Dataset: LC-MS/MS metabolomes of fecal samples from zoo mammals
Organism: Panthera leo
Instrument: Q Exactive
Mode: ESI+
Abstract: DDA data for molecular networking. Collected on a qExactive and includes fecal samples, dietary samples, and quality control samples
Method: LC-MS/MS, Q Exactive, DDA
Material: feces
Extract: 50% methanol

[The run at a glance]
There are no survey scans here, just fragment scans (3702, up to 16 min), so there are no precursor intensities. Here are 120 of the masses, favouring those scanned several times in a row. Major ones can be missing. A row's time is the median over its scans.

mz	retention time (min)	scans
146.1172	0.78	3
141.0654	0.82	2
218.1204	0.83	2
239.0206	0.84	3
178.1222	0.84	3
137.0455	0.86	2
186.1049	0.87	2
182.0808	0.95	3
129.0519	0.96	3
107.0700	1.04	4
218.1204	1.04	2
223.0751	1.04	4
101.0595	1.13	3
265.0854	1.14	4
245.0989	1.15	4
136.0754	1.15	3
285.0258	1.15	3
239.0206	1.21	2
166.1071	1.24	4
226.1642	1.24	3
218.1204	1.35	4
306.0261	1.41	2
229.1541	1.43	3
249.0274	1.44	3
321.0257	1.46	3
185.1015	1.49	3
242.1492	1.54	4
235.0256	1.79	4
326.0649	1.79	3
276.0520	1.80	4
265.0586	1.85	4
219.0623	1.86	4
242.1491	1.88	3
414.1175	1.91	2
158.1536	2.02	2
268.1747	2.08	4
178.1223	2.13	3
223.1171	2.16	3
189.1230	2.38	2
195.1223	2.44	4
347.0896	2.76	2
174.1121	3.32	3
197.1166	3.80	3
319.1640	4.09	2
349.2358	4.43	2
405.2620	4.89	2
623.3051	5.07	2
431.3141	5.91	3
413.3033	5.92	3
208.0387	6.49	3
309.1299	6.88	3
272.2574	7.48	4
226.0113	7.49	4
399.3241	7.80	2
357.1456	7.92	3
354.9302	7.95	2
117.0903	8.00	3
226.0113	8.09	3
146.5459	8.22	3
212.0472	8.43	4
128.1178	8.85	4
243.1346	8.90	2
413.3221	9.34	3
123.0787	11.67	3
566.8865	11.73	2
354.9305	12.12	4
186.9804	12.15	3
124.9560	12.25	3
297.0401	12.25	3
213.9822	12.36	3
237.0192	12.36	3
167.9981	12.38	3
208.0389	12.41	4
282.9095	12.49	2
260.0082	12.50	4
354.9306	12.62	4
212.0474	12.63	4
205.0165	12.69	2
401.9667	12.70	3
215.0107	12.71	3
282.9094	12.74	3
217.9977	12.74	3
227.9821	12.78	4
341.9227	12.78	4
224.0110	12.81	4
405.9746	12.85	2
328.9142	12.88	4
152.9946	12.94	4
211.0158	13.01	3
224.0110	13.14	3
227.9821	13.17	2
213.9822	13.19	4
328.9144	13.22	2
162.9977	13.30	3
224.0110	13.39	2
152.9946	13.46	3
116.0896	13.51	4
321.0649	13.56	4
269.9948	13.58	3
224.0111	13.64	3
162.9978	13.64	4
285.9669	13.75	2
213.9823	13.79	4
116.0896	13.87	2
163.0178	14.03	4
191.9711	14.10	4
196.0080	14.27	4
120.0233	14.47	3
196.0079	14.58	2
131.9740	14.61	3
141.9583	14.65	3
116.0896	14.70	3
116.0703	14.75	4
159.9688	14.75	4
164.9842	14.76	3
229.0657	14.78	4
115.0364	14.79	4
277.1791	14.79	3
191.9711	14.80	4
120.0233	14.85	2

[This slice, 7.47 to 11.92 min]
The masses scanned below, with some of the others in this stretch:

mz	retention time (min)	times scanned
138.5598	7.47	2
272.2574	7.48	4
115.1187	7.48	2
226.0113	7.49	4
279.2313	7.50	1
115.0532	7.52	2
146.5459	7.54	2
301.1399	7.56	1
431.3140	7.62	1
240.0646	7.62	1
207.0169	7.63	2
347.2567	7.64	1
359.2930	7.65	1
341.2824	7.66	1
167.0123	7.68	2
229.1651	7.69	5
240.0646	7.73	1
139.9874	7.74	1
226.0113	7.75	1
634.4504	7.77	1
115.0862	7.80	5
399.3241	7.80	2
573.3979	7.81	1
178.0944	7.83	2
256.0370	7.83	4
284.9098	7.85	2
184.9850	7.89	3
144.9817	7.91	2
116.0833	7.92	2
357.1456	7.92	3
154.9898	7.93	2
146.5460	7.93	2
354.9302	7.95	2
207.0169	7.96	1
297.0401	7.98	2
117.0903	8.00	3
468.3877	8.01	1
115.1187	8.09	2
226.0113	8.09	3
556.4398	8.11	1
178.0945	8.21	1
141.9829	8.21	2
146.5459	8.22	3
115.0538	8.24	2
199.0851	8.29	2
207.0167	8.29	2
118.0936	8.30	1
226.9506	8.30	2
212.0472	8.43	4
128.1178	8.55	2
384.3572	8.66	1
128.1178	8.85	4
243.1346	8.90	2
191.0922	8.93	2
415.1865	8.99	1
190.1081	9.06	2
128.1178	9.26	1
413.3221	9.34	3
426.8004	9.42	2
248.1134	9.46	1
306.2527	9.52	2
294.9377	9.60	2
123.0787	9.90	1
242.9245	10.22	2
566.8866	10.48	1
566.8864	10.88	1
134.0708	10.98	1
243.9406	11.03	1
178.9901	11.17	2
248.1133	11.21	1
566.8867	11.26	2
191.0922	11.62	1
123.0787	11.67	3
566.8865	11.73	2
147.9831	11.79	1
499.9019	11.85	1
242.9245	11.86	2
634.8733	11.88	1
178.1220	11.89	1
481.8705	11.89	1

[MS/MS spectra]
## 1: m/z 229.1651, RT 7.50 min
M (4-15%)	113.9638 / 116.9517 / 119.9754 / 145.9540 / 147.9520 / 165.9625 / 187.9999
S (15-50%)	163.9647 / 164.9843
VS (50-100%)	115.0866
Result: Ion formula C10H21N4O2+; adduct and structure open.
Peak assignments:
- m/z 115.0866 C5H11N2O+

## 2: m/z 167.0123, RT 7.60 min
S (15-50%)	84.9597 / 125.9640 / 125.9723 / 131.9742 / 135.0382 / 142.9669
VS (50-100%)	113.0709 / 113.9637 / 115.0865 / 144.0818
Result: Reads as inorganic or metal-containing ion. A better scan would help confirm this.

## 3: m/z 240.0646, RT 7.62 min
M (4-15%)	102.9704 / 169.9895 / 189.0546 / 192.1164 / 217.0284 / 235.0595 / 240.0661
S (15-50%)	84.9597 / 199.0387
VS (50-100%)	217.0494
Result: Reads as calcium adduct ion (CaC8H14N3O3+).

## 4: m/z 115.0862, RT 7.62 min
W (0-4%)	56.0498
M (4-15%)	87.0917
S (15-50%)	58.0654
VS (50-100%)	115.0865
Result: Ion C5H11N2O+, likely [M+H]+ of C5H10N2O; structure open.
Peak assignments:
- m/z 56.0498 C3H6N+
- m/z 58.0654 C3H8N+
- m/z 87.0917 C4H11N2+
- m/z 115.0865 C5H11N2O+ (precursor)
Chance of each structure for C5H10N2O [M+H]+:
- 1,3-Dimethyl-2-imidazolidinone, CN1CCN(C)C1=O (0.34)
- 1-methylpiperazin-2-one, CN1CCNCC1=O (0.07)
- not listed (0.59)

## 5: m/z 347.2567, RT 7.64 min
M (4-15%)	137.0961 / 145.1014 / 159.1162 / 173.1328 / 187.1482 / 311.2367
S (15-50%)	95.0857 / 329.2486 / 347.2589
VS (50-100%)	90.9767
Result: Ion formula C22H35O3+; adduct and structure open.

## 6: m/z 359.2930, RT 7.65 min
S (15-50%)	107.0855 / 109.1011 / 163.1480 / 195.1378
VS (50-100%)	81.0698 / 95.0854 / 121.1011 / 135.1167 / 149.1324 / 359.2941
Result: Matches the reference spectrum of Lithocholic acid. Formula C24H40O3, ion [M+H-H2O]+, structure CC(CCC(=O)O)C1CCC2C3CCC4CC(O)CCC4(C)C3CCC12C. Compound class: Steroids and steroid derivatives.
Peak assignments:
- m/z 81.0698 C6H9+
- m/z 95.0854 C7H11+
- m/z 107.0855 C8H11+
- m/z 109.1011 C8H13+
- m/z 121.1011 C9H13+
- m/z 135.1167 C10H15+
- m/z 149.1324 C11H17+
- m/z 163.1480 C12H19+
- m/z 195.1378 C12H19O2+
- m/z 359.2941 C24H39O2+ (precursor)

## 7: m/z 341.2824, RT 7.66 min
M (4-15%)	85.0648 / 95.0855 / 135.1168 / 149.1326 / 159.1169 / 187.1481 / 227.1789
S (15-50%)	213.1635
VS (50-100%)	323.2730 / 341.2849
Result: Elutes with scan 6, and the two masses fit one molecule, C24H40O3, as [M+H-H2O]+ there and [M+H-2H2O]+ here. That would make the ion C24H37O+.
Peak assignments:
- m/z 85.0648 C5H9O+
- m/z 95.0855 C7H11+
- m/z 135.1168 C10H15+
- m/z 149.1326 C11H17+
- m/z 159.1169 C12H15+
- m/z 187.1481 C14H19+
- m/z 213.1635 C16H21+
- m/z 227.1789 C17H23+
- m/z 323.2730 C24H35+
- m/z 341.2849 C24H37O+ (precursor)
Chance of each structure:
- CC(CCC=O)C1CCC2C3CCC4CC(O)CCC4(C)C3=CCC12C as [M+H-H2O]+ (0.04)
- CC(=O)CCCC1CCC2C3CC=C4CC(O)CCC4(C)C3CCC12C as [M+H-H2O]+ (0.03)
- Lithocholic acid, CC(CCC(=O)O)C1CCC2C3CCC4CC(O)CCC4(C)C3CCC12C as [M+H-2H2O]+ (0.03)
- not listed (0.90)

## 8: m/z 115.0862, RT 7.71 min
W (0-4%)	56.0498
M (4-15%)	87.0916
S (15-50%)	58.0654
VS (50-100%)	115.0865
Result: Ion C5H11N2O+, likely [M+H]+ of C5H10N2O; structure open.
Peak assignments:
- m/z 56.0498 C3H6N+
- m/z 58.0654 C3H8N+
- m/z 87.0916 C4H11N2+
- m/z 115.0865 C5H11N2O+ (precursor)
Chance of each structure for C5H10N2O [M+H]+:
- 1,3-Dimethyl-2-imidazolidinone, CN1CCN(C)C1=O (0.34)
- 1-methylpiperazin-2-one, CN1CCNCC1=O (0.07)
- not listed (0.59)

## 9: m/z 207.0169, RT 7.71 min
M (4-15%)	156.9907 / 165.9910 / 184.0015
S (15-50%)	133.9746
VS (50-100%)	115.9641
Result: Reads as inorganic or metal-containing ion.

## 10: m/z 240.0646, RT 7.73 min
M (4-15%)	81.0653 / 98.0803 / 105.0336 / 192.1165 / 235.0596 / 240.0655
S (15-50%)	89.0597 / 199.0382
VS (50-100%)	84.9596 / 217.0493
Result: Reads as calcium adduct ion (CaC8H14N3O3+).

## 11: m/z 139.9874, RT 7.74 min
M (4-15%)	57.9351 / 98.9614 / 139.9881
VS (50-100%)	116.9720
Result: Reads as inorganic or metal-containing ion. A better scan would help confirm this.

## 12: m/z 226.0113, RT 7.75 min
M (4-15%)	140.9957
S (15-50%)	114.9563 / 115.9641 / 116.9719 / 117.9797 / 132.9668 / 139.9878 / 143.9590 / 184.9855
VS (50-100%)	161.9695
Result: Reads as inorganic or metal-containing ion.

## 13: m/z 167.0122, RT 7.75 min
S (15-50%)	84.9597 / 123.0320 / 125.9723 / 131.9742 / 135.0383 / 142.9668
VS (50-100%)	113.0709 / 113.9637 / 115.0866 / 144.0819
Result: Reads as inorganic or metal-containing ion. A better scan would help confirm this.

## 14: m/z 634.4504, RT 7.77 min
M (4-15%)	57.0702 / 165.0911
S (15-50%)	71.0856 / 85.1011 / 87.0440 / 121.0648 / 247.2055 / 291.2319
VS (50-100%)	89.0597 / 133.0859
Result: Putatively Nonoxynol-9 (C33H60O10, [M+NH4]+): CCCCCCCCCc1ccc(OCCOCCOCCOCCOCCOCCOCCOCCOCCO)cc1. Belongs to Phenol ethers.
Peak assignments:
- m/z 57.0702 C4H9+ (piece *CCCC)
- m/z 71.0856 C5H11+ (piece *CCCCC)
- m/z 85.1011 C6H13+ (piece *CCCCCC)
- m/z 87.0440 C4H7O2+
- m/z 89.0597 C4H9O2+ (piece *CCOCCO)
- m/z 121.0648 C8H9O+
- m/z 133.0859 C6H13O3+ (piece *CCOCCOCCO)
- m/z 165.0911 C10H13O2+
- m/z 247.2055 C17H27O+ (piece *CCOc1ccc(CCCCCCCCC)cc1)
- m/z 291.2319 C19H31O2+ (piece *CCOCCOc1ccc(CCCCCCCCC)cc1)

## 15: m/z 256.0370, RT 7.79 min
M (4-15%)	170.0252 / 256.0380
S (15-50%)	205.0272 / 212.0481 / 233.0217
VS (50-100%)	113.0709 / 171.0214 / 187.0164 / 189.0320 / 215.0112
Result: Losses from the precursor: CO2 to 212.0481. By mass alone: 113.0709 C5H9N2O+.

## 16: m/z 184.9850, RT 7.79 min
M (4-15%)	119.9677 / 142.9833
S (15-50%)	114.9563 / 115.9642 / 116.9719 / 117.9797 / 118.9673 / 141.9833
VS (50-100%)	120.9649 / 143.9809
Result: Reads as inorganic or metal-containing ion.

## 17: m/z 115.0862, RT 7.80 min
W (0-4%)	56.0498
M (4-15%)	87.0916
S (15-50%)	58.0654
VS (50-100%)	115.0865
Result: Ion C5H11N2O+, likely [M+H]+ of C5H10N2O; structure open.
Peak assignments:
- m/z 56.0498 C3H6N+
- m/z 58.0654 C3H8N+
- m/z 87.0916 C4H11N2+
- m/z 115.0865 C5H11N2O+ (precursor)
Chance of each structure for C5H10N2O [M+H]+:
- 1,3-Dimethyl-2-imidazolidinone, CN1CCN(C)C1=O (0.34)
- 1-methylpiperazin-2-one, CN1CCNCC1=O (0.07)
- not listed (0.59)

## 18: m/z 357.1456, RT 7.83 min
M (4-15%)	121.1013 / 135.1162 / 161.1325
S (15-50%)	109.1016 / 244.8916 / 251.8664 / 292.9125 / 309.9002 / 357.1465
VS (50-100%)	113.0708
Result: By mass alone: 161.1325 C12H17+, 135.1162 C10H15+, 121.1013 C9H13+, 113.0708 C5H9N2O+, 109.1016 C8H13+.

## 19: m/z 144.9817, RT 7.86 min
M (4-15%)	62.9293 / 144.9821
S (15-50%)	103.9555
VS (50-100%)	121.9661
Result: Reads as inorganic or metal-containing ion.

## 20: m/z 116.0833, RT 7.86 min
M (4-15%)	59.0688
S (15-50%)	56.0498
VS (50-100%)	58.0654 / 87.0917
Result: By mass alone: 58.0654 C3H8N+, 56.0498 C3H6N+.

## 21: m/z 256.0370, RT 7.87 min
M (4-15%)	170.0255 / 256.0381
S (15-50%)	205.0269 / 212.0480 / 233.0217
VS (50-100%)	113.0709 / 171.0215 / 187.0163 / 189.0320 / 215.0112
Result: Losses from the precursor: CO2 to 212.0480. By mass alone: 113.0709 C5H9N2O+.

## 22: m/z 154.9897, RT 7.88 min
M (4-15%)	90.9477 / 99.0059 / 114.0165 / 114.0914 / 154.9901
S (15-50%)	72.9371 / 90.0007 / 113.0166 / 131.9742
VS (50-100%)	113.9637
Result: Reads as iron adduct ion (FeC4H7N2O+).

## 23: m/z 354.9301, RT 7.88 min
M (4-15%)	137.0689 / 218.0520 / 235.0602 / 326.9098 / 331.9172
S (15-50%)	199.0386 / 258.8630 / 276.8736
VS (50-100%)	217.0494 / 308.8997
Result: Reads as inorganic or metal-containing ion. A better scan would help confirm this.

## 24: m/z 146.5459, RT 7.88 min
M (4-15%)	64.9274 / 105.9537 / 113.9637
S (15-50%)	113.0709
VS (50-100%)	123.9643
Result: Reads as inorganic or metal-containing ion.

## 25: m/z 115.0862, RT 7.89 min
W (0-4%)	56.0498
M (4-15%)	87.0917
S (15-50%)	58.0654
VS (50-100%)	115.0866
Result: Ion C5H11N2O+, likely [M+H]+ of C5H10N2O; structure open.
Peak assignments:
- m/z 56.0498 C3H6N+
- m/z 58.0654 C3H8N+
- m/z 87.0917 C4H11N2+
- m/z 115.0866 C5H11N2O+ (precursor)
Chance of each structure for C5H10N2O [M+H]+:
- 1,3-Dimethyl-2-imidazolidinone, CN1CCN(C)C1=O (0.34)
- 1-methylpiperazin-2-one, CN1CCNCC1=O (0.07)
- not listed (0.59)

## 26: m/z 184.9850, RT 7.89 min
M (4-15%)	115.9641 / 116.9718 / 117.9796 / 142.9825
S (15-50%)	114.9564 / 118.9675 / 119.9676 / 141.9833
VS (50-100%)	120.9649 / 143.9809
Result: Reads as inorganic or metal-containing ion.

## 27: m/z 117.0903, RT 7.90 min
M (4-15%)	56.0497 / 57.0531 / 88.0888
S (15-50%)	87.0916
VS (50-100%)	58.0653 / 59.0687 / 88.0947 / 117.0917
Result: Tentative composition C6H13O2+. Possibly formed in the source.

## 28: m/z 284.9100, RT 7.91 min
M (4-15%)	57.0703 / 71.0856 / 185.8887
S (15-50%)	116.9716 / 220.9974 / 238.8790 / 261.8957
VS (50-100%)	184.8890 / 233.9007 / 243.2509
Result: Reads as inorganic or metal-containing ion.

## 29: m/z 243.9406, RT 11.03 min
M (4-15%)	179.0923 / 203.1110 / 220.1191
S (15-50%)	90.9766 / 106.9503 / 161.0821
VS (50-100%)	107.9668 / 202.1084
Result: Reads as salt cluster ion (C2H2NO7Na4+).

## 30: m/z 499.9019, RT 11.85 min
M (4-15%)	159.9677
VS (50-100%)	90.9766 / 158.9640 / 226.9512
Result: Reads as inorganic or metal-containing ion.

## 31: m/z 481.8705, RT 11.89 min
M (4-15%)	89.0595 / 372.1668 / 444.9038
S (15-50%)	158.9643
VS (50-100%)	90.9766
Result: Reads as inorganic or metal-containing ion.

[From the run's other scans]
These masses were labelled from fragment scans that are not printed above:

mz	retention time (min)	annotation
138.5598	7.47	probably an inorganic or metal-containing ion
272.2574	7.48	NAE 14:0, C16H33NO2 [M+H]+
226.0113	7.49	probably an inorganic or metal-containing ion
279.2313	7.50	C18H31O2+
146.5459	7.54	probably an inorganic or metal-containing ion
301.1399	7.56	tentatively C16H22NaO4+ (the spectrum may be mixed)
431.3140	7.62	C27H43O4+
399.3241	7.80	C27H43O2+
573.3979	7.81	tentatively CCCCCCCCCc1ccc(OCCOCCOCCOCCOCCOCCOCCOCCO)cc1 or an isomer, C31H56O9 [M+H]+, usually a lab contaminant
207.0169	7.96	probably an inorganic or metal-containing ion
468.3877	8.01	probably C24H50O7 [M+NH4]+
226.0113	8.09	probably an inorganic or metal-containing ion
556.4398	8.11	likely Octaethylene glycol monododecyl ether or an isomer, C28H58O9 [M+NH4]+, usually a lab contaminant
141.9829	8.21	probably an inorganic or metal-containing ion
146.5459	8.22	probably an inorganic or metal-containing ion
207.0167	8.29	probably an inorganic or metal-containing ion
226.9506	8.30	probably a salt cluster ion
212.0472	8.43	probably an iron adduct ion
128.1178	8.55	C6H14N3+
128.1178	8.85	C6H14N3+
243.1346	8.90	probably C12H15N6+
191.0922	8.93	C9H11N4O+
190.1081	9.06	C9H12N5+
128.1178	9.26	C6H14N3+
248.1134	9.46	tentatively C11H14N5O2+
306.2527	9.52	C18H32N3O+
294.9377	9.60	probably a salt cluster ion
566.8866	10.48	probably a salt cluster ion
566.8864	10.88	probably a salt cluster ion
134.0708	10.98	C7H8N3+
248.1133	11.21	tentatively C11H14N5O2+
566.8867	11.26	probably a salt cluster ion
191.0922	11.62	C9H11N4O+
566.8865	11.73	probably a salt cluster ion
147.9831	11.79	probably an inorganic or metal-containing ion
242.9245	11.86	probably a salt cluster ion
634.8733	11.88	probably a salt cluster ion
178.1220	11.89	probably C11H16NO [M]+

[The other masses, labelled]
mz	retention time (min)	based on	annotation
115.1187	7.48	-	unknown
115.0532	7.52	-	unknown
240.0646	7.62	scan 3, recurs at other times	probably a calcium adduct ion (perhaps background, or a peak's tail)
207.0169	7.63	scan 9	probably an inorganic or metal-containing ion
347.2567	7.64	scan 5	probably C22H35O3+
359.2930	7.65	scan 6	putatively Lithocholic acid, C24H40O3 [M+H-H2O]+
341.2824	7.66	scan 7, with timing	probably [M+H-2H2O]+ of the molecule that gives 359.2930 (putatively Lithocholic acid)
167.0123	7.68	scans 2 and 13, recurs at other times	probably an inorganic or metal-containing ion (perhaps background, or a peak's tail)
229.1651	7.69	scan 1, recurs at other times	C10H21N4O2+ (perhaps background, or a peak's tail)
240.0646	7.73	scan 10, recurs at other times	probably a calcium adduct ion (perhaps background, or a peak's tail)
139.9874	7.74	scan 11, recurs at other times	probably an inorganic or metal-containing ion (perhaps background, or a peak's tail)
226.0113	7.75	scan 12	probably an inorganic or metal-containing ion
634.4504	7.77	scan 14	putatively Nonoxynol-9, C33H60O10 [M+NH4]+, usually a lab contaminant
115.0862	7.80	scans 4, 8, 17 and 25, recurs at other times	probably C5H10N2O [M+H]+ (perhaps background, or a peak's tail)
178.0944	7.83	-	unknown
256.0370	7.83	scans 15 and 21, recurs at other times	unknown (perhaps background, or a peak's tail)
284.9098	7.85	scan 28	probably an inorganic or metal-containing ion
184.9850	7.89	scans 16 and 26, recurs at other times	probably an inorganic or metal-containing ion (perhaps background, or a peak's tail)
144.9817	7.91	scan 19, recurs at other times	probably an inorganic or metal-containing ion (perhaps background, or a peak's tail)
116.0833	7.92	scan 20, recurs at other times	unknown (perhaps background, or a peak's tail)
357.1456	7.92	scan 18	unknown
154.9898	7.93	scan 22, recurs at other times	probably an iron adduct ion (perhaps background, or a peak's tail)
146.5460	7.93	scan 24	probably an inorganic or metal-containing ion
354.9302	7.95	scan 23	probably an inorganic or metal-containing ion
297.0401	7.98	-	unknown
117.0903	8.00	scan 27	tentatively C6H13O2+
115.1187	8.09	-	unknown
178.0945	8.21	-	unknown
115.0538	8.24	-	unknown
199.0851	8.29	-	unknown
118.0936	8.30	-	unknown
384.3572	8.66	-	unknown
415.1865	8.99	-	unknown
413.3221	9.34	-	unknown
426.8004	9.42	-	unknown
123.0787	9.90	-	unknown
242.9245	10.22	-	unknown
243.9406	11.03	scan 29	probably a salt cluster ion
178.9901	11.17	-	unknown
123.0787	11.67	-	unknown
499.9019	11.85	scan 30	probably an inorganic or metal-containing ion
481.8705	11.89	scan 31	probably an inorganic or metal-containing ion

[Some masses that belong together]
- At 7.65 min, 2 masses probably come from one molecule, putatively Lithocholic acid (C24H40O3): 359.2930 [M+H-H2O]+ and 341.2824 [M+H-2H2O]+.